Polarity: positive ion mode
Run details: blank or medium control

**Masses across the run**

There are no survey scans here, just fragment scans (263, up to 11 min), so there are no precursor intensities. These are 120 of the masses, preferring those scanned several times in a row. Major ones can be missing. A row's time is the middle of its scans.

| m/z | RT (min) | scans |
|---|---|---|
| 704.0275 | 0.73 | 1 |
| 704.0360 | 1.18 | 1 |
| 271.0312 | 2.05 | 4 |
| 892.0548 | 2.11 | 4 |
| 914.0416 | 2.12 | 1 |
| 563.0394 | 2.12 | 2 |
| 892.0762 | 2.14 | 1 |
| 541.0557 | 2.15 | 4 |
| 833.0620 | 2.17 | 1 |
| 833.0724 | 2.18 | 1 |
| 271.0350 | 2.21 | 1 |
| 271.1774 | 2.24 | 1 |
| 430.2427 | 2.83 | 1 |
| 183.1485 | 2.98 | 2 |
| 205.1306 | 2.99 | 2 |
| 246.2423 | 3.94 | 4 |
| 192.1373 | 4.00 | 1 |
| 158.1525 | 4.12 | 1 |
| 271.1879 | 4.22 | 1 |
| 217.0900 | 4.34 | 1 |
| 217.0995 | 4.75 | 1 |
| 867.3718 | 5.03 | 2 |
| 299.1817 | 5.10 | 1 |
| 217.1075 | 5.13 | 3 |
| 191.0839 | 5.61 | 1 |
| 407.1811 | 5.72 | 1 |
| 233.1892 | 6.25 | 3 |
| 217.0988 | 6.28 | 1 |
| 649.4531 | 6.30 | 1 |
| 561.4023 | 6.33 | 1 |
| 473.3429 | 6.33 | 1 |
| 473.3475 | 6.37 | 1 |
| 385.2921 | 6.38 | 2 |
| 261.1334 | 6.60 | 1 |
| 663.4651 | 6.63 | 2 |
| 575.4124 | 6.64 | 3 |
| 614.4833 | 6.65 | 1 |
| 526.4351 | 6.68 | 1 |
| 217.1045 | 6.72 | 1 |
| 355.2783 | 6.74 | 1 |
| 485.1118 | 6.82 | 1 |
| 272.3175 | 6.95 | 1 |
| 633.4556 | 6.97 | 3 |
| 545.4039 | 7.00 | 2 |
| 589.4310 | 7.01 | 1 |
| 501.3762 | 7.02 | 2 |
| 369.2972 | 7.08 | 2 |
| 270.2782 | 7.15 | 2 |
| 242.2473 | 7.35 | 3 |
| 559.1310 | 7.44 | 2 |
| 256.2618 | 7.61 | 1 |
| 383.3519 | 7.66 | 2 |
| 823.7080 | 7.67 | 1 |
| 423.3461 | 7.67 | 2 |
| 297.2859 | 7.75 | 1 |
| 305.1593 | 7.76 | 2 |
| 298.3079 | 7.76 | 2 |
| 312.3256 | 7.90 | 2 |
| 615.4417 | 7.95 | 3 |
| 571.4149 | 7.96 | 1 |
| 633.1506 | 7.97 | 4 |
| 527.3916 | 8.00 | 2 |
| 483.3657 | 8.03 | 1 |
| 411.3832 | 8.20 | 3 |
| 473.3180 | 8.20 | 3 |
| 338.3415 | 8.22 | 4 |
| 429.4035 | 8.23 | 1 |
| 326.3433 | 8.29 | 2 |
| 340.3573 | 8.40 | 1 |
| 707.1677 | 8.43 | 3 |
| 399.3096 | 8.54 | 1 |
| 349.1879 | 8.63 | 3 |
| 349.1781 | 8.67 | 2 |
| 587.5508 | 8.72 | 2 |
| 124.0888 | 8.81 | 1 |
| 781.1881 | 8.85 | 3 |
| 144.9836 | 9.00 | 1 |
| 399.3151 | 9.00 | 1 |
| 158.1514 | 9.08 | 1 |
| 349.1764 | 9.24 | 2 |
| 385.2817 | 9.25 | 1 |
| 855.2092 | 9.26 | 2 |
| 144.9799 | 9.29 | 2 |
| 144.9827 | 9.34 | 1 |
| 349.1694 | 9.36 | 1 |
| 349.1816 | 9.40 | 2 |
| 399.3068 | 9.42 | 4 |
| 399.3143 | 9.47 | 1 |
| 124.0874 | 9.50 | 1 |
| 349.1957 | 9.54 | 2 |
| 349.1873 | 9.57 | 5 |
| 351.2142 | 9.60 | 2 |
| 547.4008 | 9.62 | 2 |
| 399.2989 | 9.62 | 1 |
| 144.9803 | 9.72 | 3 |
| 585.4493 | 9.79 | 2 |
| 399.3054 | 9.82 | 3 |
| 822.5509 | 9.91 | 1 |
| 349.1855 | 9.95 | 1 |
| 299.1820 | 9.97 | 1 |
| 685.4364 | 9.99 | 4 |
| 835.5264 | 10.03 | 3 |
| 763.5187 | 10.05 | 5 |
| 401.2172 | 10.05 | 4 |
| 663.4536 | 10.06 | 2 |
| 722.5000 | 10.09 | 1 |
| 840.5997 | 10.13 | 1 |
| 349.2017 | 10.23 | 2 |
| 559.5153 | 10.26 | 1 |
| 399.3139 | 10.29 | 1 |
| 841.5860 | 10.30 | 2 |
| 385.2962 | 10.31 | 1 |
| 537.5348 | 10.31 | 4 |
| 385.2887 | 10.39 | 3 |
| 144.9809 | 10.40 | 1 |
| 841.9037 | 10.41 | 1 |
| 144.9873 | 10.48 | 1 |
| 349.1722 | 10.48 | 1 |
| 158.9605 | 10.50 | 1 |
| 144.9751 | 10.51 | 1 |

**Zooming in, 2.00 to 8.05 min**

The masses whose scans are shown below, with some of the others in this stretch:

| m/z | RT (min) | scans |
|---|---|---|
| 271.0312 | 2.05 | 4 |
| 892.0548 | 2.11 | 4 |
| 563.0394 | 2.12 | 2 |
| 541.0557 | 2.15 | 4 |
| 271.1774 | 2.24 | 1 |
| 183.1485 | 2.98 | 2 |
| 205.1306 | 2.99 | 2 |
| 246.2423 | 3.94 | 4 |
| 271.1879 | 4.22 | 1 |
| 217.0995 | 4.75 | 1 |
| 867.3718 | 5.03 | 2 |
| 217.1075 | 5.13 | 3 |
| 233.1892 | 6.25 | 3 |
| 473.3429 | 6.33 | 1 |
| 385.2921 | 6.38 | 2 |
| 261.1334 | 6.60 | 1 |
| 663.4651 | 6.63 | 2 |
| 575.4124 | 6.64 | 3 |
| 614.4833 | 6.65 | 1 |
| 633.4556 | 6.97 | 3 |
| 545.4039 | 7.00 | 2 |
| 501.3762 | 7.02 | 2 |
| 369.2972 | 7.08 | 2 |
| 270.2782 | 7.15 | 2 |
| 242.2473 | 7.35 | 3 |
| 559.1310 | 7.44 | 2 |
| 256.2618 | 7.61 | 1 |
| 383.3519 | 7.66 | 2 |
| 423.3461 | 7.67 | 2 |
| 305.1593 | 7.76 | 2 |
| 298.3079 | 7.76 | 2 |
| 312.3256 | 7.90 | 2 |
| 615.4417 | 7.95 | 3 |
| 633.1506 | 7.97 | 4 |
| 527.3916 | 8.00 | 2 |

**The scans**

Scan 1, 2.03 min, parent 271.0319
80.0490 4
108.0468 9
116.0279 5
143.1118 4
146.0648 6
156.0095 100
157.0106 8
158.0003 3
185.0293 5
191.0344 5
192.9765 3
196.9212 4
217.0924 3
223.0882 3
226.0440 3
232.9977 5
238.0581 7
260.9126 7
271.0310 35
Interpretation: [M+H]+ of C9H10N4O2S2; best candidate, uncertain: sulfamethizole, Cc1nnc(NS(=O)(=O)c2ccc(N)cc2)s1. This scan alone may not settle the call.
Structure candidates for C9H10N4O2S2 [M+H]+, most likely first: 0.54 sulfamethizole, Cc1nnc(NS(=O)(=O)c2ccc(N)cc2)s1; 0.46 something else
Peak assignments: 271.0310 precursor; 156.0095 C4H4N4OS+•; 116.0279 C3H6N3S+ (C6H5NO2S lost)

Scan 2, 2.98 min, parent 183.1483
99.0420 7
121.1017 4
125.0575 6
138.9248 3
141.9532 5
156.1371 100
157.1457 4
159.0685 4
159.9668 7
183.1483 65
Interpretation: Likely formula C10H18N2O ([M+H]+, ion C10H19N2O+). This scan alone may not settle the call.
Peak assignments: 183.1483 precursor; 156.1371 C9H18NO+ (HCN lost)

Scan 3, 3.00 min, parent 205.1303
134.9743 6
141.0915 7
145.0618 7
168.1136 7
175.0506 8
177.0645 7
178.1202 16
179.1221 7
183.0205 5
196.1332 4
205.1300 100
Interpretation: Comes out with scan 2, and together they fit one molecule, C10H18N2O, as [M+H]+ there and [M+Na]+ here. That would make the ion C10H18N2NaO+.

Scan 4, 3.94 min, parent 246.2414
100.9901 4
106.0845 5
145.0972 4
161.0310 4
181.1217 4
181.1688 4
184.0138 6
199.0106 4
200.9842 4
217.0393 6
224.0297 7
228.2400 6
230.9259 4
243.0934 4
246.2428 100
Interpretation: Best ion formula, uncertain: C14H32NO2+. This scan alone may not settle the call.

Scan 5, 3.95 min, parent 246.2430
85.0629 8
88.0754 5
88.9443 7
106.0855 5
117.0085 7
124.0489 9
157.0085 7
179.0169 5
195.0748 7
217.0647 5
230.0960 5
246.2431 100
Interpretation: Best ion formula, uncertain: C14H32NO2+.

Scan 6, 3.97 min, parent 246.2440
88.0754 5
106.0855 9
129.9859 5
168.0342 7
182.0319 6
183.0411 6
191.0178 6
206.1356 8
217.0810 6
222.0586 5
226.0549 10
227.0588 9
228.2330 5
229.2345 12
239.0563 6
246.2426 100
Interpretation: The ion is C14H32NO2+. This scan alone may not settle the call.

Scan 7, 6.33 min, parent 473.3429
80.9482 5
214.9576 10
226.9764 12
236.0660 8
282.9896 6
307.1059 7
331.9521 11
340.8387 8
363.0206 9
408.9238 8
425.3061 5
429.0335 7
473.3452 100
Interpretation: Best ion formula, uncertain: C24H50NaO7+. This scan alone may not settle the call.

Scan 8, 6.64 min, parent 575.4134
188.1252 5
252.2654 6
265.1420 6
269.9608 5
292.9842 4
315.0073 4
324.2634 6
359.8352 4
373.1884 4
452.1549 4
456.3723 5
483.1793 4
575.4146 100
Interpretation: Best ion formula, uncertain: C29H60NaO9+. This scan alone may not settle the call.

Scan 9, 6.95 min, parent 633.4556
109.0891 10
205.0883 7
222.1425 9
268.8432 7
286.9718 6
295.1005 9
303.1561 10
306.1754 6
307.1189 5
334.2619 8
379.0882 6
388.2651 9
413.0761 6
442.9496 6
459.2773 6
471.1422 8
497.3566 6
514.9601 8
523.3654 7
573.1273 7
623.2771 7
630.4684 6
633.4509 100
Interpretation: The ion is C32H66NaO10+. Another ion of the same compound would help confirm this.

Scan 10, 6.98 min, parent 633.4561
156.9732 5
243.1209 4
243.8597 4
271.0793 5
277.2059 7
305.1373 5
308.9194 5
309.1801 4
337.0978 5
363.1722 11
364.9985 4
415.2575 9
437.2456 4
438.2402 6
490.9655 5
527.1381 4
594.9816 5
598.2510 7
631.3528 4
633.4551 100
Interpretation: Best ion formula, uncertain: C32H66NaO10+. Another ion of the same compound would help confirm this.

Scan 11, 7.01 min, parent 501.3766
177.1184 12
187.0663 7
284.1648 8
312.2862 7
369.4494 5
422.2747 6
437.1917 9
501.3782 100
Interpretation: The ion is C26H54NaO7+. Another ion of the same compound would help confirm this.

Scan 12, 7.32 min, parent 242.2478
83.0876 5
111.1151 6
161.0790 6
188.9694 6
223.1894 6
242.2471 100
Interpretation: Best ion formula, uncertain: C15H32NO+. This scan alone may not settle the call.

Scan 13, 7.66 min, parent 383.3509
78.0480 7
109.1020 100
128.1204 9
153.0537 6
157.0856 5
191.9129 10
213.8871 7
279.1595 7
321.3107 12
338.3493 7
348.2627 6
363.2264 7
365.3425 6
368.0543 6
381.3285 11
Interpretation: The ion is C24H47O3+. This scan alone may not settle the call.

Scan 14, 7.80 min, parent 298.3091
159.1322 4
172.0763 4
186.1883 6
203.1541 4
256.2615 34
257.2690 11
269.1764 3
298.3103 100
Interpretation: The ion is C19H40NO+. This scan alone may not settle the call.

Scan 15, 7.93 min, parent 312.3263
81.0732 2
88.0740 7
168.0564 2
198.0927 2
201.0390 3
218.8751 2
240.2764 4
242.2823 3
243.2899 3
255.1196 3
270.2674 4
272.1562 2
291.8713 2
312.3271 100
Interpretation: The ion is C20H42NO+. This scan alone may not settle the call.

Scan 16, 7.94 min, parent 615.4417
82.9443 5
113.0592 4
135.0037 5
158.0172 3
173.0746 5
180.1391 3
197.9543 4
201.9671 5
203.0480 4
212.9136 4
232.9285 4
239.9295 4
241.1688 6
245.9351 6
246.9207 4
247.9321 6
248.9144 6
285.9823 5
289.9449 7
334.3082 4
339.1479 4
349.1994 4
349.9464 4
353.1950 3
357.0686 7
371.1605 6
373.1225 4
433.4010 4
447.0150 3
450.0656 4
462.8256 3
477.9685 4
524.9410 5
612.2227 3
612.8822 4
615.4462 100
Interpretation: Best ion formula, uncertain: C32H64NaO9+. Another ion of the same compound would help confirm this.

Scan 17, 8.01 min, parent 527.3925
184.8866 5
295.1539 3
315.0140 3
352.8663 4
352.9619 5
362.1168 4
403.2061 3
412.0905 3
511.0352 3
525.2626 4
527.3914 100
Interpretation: Best ion formula, uncertain: C28H56NaO7+. Another ion of the same compound would help confirm this.

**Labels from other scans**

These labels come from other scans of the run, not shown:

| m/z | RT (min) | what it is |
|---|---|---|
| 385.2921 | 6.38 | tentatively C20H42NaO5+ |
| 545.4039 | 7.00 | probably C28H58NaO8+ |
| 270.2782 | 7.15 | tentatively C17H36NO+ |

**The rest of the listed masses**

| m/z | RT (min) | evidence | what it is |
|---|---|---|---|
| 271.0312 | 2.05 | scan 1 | tentatively sulfamethizole, C9H10N4O2S2 [M+H]+, often an added standard |
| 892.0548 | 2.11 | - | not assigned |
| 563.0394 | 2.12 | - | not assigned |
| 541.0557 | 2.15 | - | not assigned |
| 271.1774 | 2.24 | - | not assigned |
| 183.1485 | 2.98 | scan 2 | probably C10H18N2O [M+H]+ |
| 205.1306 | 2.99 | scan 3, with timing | probably [M+Na]+ of the molecule that gives 183.1485 (C10H18N2O) |
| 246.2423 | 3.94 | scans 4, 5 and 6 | tentatively C14H32NO2+ |
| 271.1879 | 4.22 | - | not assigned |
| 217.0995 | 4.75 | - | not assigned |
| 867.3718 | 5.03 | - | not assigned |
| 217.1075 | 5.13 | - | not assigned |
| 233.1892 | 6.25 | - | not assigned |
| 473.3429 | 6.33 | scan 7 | tentatively C24H50NaO7+ |
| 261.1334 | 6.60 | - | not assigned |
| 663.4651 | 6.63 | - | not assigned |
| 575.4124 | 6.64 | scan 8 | tentatively C29H60NaO9+ |
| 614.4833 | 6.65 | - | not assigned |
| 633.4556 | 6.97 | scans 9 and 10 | probably C32H66NaO10+ |
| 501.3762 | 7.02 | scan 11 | probably C26H54NaO7+ |
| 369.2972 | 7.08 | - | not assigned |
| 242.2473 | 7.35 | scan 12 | tentatively C15H32NO+ |
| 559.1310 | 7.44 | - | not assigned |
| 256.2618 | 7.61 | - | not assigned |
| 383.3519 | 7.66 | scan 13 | probably C24H47O3+ |
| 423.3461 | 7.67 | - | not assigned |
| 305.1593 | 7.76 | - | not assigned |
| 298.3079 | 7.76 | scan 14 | probably C19H40NO+ |
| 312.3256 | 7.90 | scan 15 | probably C20H42NO+ |
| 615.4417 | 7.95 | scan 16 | tentatively C32H64NaO9+ |
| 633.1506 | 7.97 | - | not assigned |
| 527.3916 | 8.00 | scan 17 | tentatively C28H56NaO7+ |

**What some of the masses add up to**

- At 2.98 min, 2 masses probably come from one molecule, C10H18N2O: 183.1485 [M+H]+ and 205.1306 [M+Na]+.